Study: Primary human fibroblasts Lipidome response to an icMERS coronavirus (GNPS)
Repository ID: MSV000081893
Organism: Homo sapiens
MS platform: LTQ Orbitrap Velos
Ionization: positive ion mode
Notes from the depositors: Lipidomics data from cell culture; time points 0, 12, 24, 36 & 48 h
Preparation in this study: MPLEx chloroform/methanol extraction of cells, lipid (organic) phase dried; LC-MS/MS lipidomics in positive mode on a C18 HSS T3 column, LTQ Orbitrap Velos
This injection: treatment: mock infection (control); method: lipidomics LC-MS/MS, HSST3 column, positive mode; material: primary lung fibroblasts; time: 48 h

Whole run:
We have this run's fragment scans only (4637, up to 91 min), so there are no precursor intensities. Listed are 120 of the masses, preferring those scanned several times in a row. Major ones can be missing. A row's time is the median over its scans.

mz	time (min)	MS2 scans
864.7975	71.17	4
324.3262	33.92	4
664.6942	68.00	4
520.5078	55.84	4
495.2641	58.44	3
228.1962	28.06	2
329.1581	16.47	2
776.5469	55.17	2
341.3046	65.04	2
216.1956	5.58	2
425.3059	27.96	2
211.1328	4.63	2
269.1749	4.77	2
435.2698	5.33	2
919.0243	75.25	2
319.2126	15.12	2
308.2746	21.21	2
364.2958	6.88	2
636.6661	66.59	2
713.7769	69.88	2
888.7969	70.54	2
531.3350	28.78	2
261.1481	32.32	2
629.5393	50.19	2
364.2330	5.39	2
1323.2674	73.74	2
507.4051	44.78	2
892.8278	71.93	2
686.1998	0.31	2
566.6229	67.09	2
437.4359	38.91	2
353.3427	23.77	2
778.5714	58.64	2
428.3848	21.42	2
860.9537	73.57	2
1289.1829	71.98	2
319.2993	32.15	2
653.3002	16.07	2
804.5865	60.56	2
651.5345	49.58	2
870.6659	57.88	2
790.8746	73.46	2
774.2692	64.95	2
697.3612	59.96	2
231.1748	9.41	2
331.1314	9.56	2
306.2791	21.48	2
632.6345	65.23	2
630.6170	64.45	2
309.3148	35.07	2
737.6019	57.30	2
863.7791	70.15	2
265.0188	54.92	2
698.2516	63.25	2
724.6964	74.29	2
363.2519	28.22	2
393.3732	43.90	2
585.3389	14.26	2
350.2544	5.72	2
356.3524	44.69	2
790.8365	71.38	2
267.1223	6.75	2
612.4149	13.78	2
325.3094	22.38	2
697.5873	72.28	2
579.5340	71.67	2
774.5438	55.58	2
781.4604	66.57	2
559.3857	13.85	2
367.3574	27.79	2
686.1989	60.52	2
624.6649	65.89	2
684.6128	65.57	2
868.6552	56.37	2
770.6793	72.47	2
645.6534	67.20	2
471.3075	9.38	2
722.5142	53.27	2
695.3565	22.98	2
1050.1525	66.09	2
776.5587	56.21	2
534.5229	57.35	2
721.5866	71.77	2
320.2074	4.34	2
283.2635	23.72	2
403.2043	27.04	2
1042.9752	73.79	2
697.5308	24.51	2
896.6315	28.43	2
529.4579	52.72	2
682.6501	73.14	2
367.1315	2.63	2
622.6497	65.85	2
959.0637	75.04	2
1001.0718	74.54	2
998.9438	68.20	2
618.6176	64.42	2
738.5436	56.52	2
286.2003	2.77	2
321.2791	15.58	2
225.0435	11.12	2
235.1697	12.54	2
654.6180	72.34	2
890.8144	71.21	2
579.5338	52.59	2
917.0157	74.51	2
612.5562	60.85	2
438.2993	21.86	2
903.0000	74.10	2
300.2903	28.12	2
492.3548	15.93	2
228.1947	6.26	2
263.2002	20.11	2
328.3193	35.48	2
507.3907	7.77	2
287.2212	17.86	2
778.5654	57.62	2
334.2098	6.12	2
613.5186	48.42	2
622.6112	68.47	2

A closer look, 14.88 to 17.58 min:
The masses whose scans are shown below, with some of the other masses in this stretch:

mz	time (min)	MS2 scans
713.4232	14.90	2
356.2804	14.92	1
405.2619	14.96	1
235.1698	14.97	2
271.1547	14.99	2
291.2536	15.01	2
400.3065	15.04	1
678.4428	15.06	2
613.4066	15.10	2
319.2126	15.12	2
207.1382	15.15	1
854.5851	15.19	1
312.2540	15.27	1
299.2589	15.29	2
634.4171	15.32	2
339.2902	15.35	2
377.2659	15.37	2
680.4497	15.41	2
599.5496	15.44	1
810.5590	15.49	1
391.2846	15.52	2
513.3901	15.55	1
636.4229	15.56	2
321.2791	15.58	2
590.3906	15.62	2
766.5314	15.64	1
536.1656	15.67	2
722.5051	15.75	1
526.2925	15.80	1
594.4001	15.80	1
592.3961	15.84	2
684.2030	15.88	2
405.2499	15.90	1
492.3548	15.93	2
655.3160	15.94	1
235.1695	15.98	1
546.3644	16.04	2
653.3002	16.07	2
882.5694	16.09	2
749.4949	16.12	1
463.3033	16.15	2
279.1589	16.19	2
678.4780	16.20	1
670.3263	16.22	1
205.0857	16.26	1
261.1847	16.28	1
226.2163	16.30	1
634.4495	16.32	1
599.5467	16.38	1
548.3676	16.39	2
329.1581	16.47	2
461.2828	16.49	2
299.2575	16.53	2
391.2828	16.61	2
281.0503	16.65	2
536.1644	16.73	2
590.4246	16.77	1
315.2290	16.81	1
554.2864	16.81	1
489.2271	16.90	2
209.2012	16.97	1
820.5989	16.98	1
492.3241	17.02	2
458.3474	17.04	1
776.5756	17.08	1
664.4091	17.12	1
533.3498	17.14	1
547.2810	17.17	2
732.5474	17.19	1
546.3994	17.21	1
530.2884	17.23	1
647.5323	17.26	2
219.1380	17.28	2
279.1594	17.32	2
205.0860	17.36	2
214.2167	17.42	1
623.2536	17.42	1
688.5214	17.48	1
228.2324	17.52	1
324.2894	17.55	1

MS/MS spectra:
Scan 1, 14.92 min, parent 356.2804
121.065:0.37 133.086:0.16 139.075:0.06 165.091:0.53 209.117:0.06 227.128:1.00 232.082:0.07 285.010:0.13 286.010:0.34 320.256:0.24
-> The ion is C20H38NO4+.
Peak formulas, by exact mass:
121.065: C8H9O+
139.075: C8H11O2+
165.091: C10H13O2+
227.128: C12H19O4+
320.256: C20H34NO2+

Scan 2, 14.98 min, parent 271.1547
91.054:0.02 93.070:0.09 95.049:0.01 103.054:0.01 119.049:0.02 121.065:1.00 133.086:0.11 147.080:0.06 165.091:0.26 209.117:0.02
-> Ion C14H23O5+, likely [M+H]+ of C14H22O5; structure open.
Structure candidates for C14H22O5 [M+H]+, most likely first:
2-[2-[2-(2-phenoxyethoxy)ethoxy]ethoxy]ethanol, OCCOCCOCCOCCOc1ccccc1, p=0.51
something else, p=0.49
Peak formulas, by exact mass:
93.070: C7H9+
121.065: C8H9O+
133.086: C6H13O3+
147.080: C10H11O+
165.091: C10H13O2+

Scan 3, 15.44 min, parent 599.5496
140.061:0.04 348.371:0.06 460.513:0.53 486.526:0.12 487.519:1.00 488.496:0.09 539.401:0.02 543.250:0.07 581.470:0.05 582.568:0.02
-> Ion formula probably C35H67N8+. A better scan would help confirm this.

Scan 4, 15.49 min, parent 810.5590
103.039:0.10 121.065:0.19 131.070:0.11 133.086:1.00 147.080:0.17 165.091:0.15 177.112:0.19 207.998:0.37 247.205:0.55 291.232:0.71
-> [M+NH4]+ of C41H76O14; a weak lead is CCCCCCCCCc1ccc(OCCOCCOCCOCCOCCOCCOCCOCCOCCOCCOCCOCCOCCO)cc1 or something close to it.
Structure candidates for C41H76O14 [M+NH4]+, most likely first:
CCCCCCCCCc1ccc(OCCOCCOCCOCCOCCOCCOCCOCCOCCOCCOCCOCCOCCO)cc1, p=0.27
CCC(C)CCC(CC)c1ccc(OCCOCCOCCOCCOCCOCCOCCOCCOCCOCCOCCOCCOCCO)cc1, p=0.06
CCCCCCC(C)(C)c1ccc(OCCOCCOCCOCCOCCOCCOCCOCCOCCOCCOCCOCCOCCO)cc1, p=0.05
CCCCCC(C)(CC)c1ccc(OCCOCCOCCOCCOCCOCCOCCOCCOCCOCCOCCOCCOCCO)cc1, p=0.04
something else, p=0.58
Peak formulas, by exact mass:
103.039: C4H7O3+
121.065: C8H9O+
131.070: C6H11O3+
133.086: C6H13O3+
147.080: C10H11O+
165.091: C10H13O2+
177.112: C8H17O4+
247.205: C17H27O+
291.232: C19H31O2+

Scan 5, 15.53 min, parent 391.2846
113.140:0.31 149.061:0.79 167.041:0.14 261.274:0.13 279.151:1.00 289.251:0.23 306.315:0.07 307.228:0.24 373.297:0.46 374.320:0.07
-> Ion formula probably C24H39O4+. A better scan would help confirm this. Much of the strong signal is not assigned to this ion.

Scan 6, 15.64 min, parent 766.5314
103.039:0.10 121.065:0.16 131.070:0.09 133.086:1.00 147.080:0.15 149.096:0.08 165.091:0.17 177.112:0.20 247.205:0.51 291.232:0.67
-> [M+NH4]+ of C39H72O13; a weak lead is CCCCCCCCCc1ccc(OCCOCCOCCOCCOCCOCCOCCOCCOCCOCCOCCOCCO)cc1 or something close to it.
Structure candidates for C39H72O13 [M+NH4]+, most likely first:
CCCCCCCCCc1ccc(OCCOCCOCCOCCOCCOCCOCCOCCOCCOCCOCCOCCO)cc1, p=0.25
CCC(C)CCC(CC)c1ccc(OCCOCCOCCOCCOCCOCCOCCOCCOCCOCCOCCOCCO)cc1, p=0.04
CCCCCCC(C)(C)c1ccc(OCCOCCOCCOCCOCCOCCOCCOCCOCCOCCOCCOCCO)cc1, p=0.03
something else, p=0.68
Peak formulas, by exact mass:
103.039: C4H7O3+
121.065: C8H9O+
131.070: C6H11O3+
133.086: C6H13O3+
147.080: C10H11O+
149.096: C10H13O+
165.091: C10H13O2+
177.112: C8H17O4+
247.205: C17H27O+
291.232: C19H31O2+

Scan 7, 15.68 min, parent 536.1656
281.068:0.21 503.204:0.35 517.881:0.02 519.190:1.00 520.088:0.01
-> Likely siloxane background ion. A better scan would help confirm this.

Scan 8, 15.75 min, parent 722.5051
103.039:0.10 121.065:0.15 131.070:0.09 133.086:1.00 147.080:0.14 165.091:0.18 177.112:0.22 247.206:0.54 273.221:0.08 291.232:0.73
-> [M+NH4]+ of C37H68O12; a weak lead is CCCCCCCCCc1ccc(OCCOCCOCCOCCOCCOCCOCCOCCOCCOCCOCCO)cc1 or something close to it. Class: Phenol ethers.
Structure candidates for C37H68O12 [M+NH4]+, most likely first:
CCCCCCCCCc1ccc(OCCOCCOCCOCCOCCOCCOCCOCCOCCOCCOCCO)cc1, p=0.28
CCCCCCC(C)(C)c1ccc(OCCOCCOCCOCCOCCOCCOCCOCCOCCOCCOCCO)cc1, p=0.05
CCC(C)CCC(CC)c1ccc(OCCOCCOCCOCCOCCOCCOCCOCCOCCOCCOCCO)cc1, p=0.05
CCCCCC(C)(CC)c1ccc(OCCOCCOCCOCCOCCOCCOCCOCCOCCOCCOCCO)cc1, p=0.04
something else, p=0.58
Peak formulas, by exact mass:
103.039: C4H7O3+
121.065: C8H9O+
131.070: C6H11O3+
133.086: C6H13O3+
147.080: C10H11O+
165.091: C10H13O2+
177.112: C8H17O4+
247.206: C17H27O+
273.221: C19H29O+
291.232: C19H31O2+

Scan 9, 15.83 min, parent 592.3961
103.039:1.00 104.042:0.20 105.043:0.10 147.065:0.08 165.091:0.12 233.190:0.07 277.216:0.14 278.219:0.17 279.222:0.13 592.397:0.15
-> Ion formula probably C30H56NO10+. The selected precursor is its M+2 isotope peak.

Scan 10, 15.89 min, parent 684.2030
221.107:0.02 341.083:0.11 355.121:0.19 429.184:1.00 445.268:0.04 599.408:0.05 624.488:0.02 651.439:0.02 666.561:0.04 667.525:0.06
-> Likely siloxane background ion. A better scan would help confirm this.

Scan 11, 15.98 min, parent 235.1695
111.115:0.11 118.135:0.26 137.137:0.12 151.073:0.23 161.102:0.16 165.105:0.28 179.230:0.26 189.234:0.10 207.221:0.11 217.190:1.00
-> Ion formula probably C15H23O2+. A better scan would help confirm this. Much of the strong signal is not assigned to this ion.

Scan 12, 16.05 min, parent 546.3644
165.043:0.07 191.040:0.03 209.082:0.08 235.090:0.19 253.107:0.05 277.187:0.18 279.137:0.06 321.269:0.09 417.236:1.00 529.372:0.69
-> The ion is C28H52NO9+. A better scan would help confirm this.
Peak formulas, by exact mass:
209.082: C11H13O4+
253.107: C13H17O5+
279.137: C19H19O2+

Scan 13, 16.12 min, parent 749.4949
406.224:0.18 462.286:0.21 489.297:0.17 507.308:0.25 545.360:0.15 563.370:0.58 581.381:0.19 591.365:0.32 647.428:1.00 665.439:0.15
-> Tentative formulas, best first: C39H74O11P+ 0.38; C41H69N2O10+ 0.10. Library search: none.

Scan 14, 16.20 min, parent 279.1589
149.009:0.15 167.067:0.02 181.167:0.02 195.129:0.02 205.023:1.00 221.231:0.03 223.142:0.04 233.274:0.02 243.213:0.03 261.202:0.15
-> The ion is C16H23O4+. A better scan would help confirm this. Much of the strong signal is not assigned to this ion.

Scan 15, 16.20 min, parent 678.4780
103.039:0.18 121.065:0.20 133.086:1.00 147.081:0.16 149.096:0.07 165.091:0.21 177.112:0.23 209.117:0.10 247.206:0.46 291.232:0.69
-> [M+NH4]+ of C35H64O11; a weak lead is CCCCCCCCCc1ccc(OCCOCCOCCOCCOCCOCCOCCOCCOCCOCCO)cc1 or something close to it. A better scan would help confirm this.
Structure candidates for C35H64O11 [M+NH4]+, most likely first:
CCCCCCCCCc1ccc(OCCOCCOCCOCCOCCOCCOCCOCCOCCOCCO)cc1, p=0.27
CC(C)CC(C)CC(C)c1ccc(OCCOCCOCCOCCOCCOCCOCCOCCOCCOCCO)cc1, p=0.05
CCC(C)CCC(CC)c1ccc(OCCOCCOCCOCCOCCOCCOCCOCCOCCOCCO)cc1, p=0.05
CCCCCCC(C)(C)c1ccc(OCCOCCOCCOCCOCCOCCOCCOCCOCCOCCO)cc1, p=0.03
something else, p=0.60
Peak formulas, by exact mass:
103.039: C4H7O3+
121.065: C8H9O+
133.086: C6H13O3+
147.081: C10H11O+
149.096: C10H13O+
165.091: C10H13O2+
177.112: C8H17O4+
209.117: C12H17O3+
247.206: C17H27O+
291.232: C19H31O2+

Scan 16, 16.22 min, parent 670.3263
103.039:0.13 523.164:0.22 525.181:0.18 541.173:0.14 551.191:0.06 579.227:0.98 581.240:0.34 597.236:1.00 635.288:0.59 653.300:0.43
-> Neutral losses: NH3 to 653.300, H2O + NH3 to 635.288. No formula scored well. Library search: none.

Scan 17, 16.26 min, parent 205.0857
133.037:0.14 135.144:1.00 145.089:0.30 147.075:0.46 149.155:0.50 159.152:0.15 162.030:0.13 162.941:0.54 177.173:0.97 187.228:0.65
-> Ion formula probably C12H13O3+. A better scan would help confirm this. Much of the strong signal is not assigned to this ion.

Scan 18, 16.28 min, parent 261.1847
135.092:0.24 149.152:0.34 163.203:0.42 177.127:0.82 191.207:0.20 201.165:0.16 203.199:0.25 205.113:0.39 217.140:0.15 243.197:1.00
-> Ion formula probably C17H25O2+. A better scan would help confirm this. Much of the strong signal is not assigned to this ion.

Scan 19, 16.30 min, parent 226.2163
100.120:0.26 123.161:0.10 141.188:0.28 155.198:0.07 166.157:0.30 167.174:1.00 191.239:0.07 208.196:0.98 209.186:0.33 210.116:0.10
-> Ion formula probably C14H28NO+. A better scan would help confirm this. Much of the strong signal is not assigned to this ion.

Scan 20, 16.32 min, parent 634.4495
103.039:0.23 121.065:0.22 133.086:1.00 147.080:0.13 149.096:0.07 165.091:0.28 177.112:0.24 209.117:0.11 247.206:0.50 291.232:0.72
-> [M+NH4]+ of C33H60O10; best candidate, uncertain: Nonoxynol-9, CCCCCCCCCc1ccc(OCCOCCOCCOCCOCCOCCOCCOCCOCCO)cc1. A better scan would help confirm this.
Structure candidates for C33H60O10 [M+NH4]+, most likely first:
Nonoxynol-9, CCCCCCCCCc1ccc(OCCOCCOCCOCCOCCOCCOCCOCCOCCO)cc1, p=0.60
CCC(C)CC(C)(CC)c1ccc(OCCOCCOCCOCCOCCOCCOCCOCCOCCO)cc1, p=0.06
CCC(C)CCC(CC)c1ccc(OCCOCCOCCOCCOCCOCCOCCOCCOCCO)cc1, p=0.05
CCCCCCC(C)(C)c1ccc(OCCOCCOCCOCCOCCOCCOCCOCCOCCO)cc1, p=0.04
something else, p=0.25
Peak formulas, by exact mass:
103.039: C4H7O3+
121.065: C8H9O+
133.086: C6H13O3+
147.080: C10H11O+
149.096: C10H13O+
165.091: C10H13O2+
177.112: C8H17O4+
209.117: C12H17O3+
247.206: C17H27O+
291.232: C19H31O2+

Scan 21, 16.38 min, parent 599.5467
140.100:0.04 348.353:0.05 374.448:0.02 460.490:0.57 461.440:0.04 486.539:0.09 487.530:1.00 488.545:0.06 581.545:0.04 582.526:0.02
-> Ion formula probably C35H67N8+. A better scan would help confirm this.

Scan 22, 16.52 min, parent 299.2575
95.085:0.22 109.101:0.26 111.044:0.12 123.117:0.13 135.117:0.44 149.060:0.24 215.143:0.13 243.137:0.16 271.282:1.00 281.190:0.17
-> Ion formula probably C18H35O3+. This ion alone may not settle the call.

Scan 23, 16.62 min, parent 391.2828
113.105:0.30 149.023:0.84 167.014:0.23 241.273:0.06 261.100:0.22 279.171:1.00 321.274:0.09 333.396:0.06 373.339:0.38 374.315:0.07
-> Ion formula probably C24H39O4+. A better scan would help confirm this. Much of the strong signal is not assigned to this ion.

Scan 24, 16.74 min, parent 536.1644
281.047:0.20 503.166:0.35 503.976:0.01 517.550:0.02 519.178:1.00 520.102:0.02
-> Likely siloxane background ion. A better scan would help confirm this.

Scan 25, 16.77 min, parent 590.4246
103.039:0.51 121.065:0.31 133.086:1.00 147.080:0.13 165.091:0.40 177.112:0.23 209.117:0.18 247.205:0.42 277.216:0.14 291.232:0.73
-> [M+NH4]+ of C31H56O9; a weak lead is CCCCCCCCCc1ccc(OCCOCCOCCOCCOCCOCCOCCOCCO)cc1 or something close to it.
Structure candidates for C31H56O9 [M+NH4]+, most likely first:
CCCCCCCCCc1ccc(OCCOCCOCCOCCOCCOCCOCCOCCO)cc1, p=0.17
CCCCCCC(C)(C)c1ccc(OCCOCCOCCOCCOCCOCCOCCOCCO)cc1, p=0.11
something else, p=0.72
Peak formulas, by exact mass:
103.039: C4H7O3+
121.065: C8H9O+
147.080: C10H11O+
165.091: C10H13O2+
209.117: C12H17O3+
247.205: C17H27O+
277.216: C18H29O2+
291.232: C19H31O2+

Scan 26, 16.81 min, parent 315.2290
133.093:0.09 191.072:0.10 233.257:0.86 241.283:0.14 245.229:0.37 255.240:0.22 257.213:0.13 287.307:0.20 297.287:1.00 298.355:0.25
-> The ion is C19H32NaO2+. This ion alone may not settle the call.

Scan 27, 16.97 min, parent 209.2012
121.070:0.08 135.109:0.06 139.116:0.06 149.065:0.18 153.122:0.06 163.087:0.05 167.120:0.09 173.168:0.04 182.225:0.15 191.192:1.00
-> Ion formula probably C13H25N2+. A better scan would help confirm this.

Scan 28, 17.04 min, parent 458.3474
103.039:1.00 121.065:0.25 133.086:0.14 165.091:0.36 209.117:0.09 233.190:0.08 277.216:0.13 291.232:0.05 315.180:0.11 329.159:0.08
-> [M+NH4]+ of C25H44O6; a weak lead is CCCCCCC(C)(C)c1ccc(OCCOCCOCCOCCOCCO)cc1 or something close to it.
Structure candidates for C25H44O6 [M+NH4]+, most likely first:
CCCCCCC(C)(C)c1ccc(OCCOCCOCCOCCOCCO)cc1, p=0.26
CCCCCCCCCc1ccc(OCCOCCOCCOCCOCCO)cc1, p=0.16
something else, p=0.58
Peak formulas, by exact mass:
103.039: C4H7O3+
121.065: C8H9O+
165.091: C10H13O2+
209.117: C12H17O3+
233.190: C16H25O+
315.180: C16H27O6+

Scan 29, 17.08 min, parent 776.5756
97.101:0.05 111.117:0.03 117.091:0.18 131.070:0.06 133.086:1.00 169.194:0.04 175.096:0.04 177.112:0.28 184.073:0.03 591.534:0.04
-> [M+NH4]+ of C38H78O14; a weak lead is CCCCCCCCCCCCOCCOCCOCCOCCOCCOCCOCCOCCOCCOCCOCCOCCOCCO or something close to it. Class: Organooxygen compounds.
Structure candidates for C38H78O14 [M+NH4]+, most likely first:
CCCCCCCCCCCCOCCOCCOCCOCCOCCOCCOCCOCCOCCOCCOCCOCCOCCO, p=0.40
something else, p=0.60
Peak formulas, by exact mass:
97.101: C7H13+
117.091: C6H13O2+
131.070: C6H11O3+
133.086: C6H13O3+
177.112: C8H17O4+

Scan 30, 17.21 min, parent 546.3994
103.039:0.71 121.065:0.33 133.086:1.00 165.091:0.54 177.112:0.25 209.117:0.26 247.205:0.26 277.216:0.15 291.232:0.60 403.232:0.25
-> Ion C29H56NO8+, likely [M+NH4]+ of C29H52O8; structure open. A better scan would help confirm this.
Structure candidates for C29H52O8 [M+NH4]+, most likely first:
CCCCCCCCCc1ccc(OCCOCCOCCOCCOCCOCCOCCO)cc1, p=0.19
CCCCCCC(C)(C)c1ccc(OCCOCCOCCOCCOCCOCCOCCO)cc1, p=0.15
something else, p=0.66
Peak formulas, by exact mass:
103.039: C4H7O3+
121.065: C8H9O+
165.091: C10H13O2+
209.117: C12H17O3+
247.205: C17H27O+
277.216: C18H29O2+
291.232: C19H31O2+
403.232: C20H35O8+

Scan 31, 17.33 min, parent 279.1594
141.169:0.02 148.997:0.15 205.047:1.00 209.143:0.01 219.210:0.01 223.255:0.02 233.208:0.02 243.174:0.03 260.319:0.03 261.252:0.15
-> The ion is C16H23O4+. A better scan would help confirm this. Much of the strong signal is not assigned to this ion.

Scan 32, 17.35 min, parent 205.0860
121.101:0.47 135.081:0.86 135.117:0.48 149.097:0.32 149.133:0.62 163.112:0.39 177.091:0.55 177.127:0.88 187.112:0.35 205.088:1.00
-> The ion is C12H13O3+.

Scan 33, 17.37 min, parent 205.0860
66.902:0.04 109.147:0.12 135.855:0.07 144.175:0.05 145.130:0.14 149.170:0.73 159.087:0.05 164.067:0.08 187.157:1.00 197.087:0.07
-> The ion is C12H13O3+. A better scan would help confirm this. Much of the strong signal is not assigned to this ion.

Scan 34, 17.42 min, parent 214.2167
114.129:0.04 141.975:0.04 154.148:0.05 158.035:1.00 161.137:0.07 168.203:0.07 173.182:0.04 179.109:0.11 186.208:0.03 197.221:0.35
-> Ion formula probably C13H28NO+. A better scan would help confirm this. Much of the strong signal is not assigned to this ion.

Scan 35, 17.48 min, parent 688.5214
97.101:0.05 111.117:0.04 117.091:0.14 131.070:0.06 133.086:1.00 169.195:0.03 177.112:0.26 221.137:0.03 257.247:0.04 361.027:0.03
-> Ion C34H74NO12+, likely [M+NH4]+ of C34H70O12; structure open. Class: Organooxygen compounds.
Structure candidates for C34H70O12 [M+NH4]+, most likely first:
CCCCCCCCCCCCOCCOCCOCCOCCOCCOCCOCCOCCOCCOCCOCCO, p=0.51
something else, p=0.49
Peak formulas, by exact mass:
97.101: C7H13+
117.091: C6H13O2+
131.070: C6H11O3+
133.086: C6H13O3+
177.112: C8H17O4+
257.247: C16H33O2+

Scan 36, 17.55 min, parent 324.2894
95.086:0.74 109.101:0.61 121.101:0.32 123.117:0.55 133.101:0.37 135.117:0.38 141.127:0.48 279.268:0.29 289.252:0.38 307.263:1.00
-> The ion is C20H38NO2+. A better scan would help confirm this.
Peak formulas, by exact mass:
95.086: C7H11+
109.101: C8H13+
121.101: C9H13+
123.117: C9H15+
133.101: C10H13+
135.117: C10H15+
141.127: C9H17O+
279.268: C19H35O+
289.252: C20H33O+
307.263: C20H35O2+

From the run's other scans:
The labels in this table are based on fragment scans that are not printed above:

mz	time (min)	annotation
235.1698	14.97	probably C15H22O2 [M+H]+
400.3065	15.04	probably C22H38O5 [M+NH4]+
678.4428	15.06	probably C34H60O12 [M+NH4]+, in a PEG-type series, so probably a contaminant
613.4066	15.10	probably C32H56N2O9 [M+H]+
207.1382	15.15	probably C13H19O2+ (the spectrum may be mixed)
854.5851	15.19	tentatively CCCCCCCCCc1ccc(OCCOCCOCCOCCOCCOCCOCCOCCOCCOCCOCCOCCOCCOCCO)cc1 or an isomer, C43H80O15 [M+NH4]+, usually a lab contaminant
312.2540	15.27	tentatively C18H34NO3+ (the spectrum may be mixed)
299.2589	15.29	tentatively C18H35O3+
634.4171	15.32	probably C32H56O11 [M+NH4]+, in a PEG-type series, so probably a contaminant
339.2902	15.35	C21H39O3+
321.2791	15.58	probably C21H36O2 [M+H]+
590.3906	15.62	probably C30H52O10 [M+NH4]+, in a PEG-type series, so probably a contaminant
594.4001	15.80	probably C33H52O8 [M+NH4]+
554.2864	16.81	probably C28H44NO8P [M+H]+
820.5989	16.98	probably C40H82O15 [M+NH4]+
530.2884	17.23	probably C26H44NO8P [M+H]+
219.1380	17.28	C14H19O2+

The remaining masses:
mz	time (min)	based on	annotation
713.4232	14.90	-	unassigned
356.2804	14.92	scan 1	C20H38NO4+
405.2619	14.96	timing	probably [M+Na]+ of the molecule that gives 400.3065 (C22H38O5)
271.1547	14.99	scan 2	probably C14H22O5 [M+H]+
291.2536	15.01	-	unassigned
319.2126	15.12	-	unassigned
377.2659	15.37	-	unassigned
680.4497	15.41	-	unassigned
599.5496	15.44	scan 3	tentatively C35H67N8+
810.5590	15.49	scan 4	tentatively CCCCCCCCCc1ccc(OCCOCCOCCOCCOCCOCCOCCOCCOCCOCCOCCOCCOCCO)cc1 or an isomer, C41H76O14 [M+NH4]+, usually a lab contaminant
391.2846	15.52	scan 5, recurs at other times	tentatively C24H39O4+ (the spectrum may be mixed) (perhaps background, or a peak's tail)
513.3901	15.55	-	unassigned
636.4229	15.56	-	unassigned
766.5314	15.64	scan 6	tentatively CCCCCCCCCc1ccc(OCCOCCOCCOCCOCCOCCOCCOCCOCCOCCOCCOCCO)cc1 or an isomer, C39H72O13 [M+NH4]+, usually a lab contaminant
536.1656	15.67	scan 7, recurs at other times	probably a siloxane background ion (perhaps background, or a peak's tail)
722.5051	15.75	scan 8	tentatively CCCCCCCCCc1ccc(OCCOCCOCCOCCOCCOCCOCCOCCOCCOCCOCCO)cc1 or an isomer, C37H68O12 [M+NH4]+, usually a lab contaminant
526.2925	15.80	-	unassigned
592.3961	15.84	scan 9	perhaps an isotope peak of C30H56NO10+
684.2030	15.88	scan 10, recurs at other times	probably a siloxane background ion (perhaps background, or a peak's tail)
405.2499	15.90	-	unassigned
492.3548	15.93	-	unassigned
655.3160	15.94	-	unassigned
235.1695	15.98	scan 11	tentatively C15H23O2+ (the spectrum may be mixed)
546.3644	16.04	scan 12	probably C28H52NO9+, in a PEG-type series, so probably a contaminant
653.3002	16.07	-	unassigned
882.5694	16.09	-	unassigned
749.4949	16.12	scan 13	unassigned
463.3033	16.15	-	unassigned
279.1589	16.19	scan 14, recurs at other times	probably C16H23O4+ (the spectrum may be mixed) (perhaps background, or a peak's tail)
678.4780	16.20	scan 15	tentatively CCCCCCCCCc1ccc(OCCOCCOCCOCCOCCOCCOCCOCCOCCOCCO)cc1 or an isomer, C35H64O11 [M+NH4]+, usually a lab contaminant
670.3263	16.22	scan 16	unassigned
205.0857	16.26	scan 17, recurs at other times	tentatively C12H13O3+ (the spectrum may be mixed) (perhaps background, or a peak's tail)
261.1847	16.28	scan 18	tentatively C17H25O2+ (the spectrum may be mixed)
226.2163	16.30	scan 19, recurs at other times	tentatively C14H28NO+ (the spectrum may be mixed) (perhaps background, or a peak's tail)
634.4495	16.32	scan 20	tentatively Nonoxynol-9, C33H60O10 [M+NH4]+, usually a lab contaminant
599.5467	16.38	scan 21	tentatively C35H67N8+
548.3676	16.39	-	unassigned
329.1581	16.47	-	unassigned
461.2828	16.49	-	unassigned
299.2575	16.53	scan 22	tentatively C18H35O3+
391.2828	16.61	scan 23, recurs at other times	tentatively C24H39O4+ (the spectrum may be mixed) (perhaps background, or a peak's tail)
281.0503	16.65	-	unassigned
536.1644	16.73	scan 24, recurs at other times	probably a siloxane background ion (perhaps background, or a peak's tail)
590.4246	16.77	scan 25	tentatively CCCCCCCCCc1ccc(OCCOCCOCCOCCOCCOCCOCCOCCO)cc1 or an isomer, C31H56O9 [M+NH4]+, usually a lab contaminant
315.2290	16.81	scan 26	probably C19H32NaO2+
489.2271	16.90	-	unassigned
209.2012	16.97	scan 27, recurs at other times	tentatively C13H25N2+ (perhaps background, or a peak's tail)
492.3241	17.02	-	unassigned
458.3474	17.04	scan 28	tentatively CCCCCCC(C)(C)c1ccc(OCCOCCOCCOCCOCCO)cc1 or an isomer, C25H44O6 [M+NH4]+, usually a lab contaminant
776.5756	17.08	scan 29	tentatively CCCCCCCCCCCCOCCOCCOCCOCCOCCOCCOCCOCCOCCOCCOCCOCCOCCO or an isomer, C38H78O14 [M+NH4]+, usually a lab contaminant
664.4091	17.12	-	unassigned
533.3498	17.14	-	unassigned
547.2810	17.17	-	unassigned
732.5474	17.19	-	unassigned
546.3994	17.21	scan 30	probably C29H52O8 [M+NH4]+
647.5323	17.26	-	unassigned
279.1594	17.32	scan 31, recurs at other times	probably C16H23O4+ (the spectrum may be mixed) (perhaps background, or a peak's tail)
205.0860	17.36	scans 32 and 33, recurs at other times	probably C12H13O3+ (perhaps background, or a peak's tail)
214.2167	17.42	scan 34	tentatively C13H28NO+ (the spectrum may be mixed)
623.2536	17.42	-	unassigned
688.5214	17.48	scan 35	probably C34H70O12 [M+NH4]+
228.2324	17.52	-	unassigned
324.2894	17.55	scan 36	probably C20H38NO2+

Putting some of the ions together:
- At 15.04 min, 2 masses probably come from one molecule, C22H38O5: 400.3065 [M+NH4]+ and 405.2619 [M+Na]+.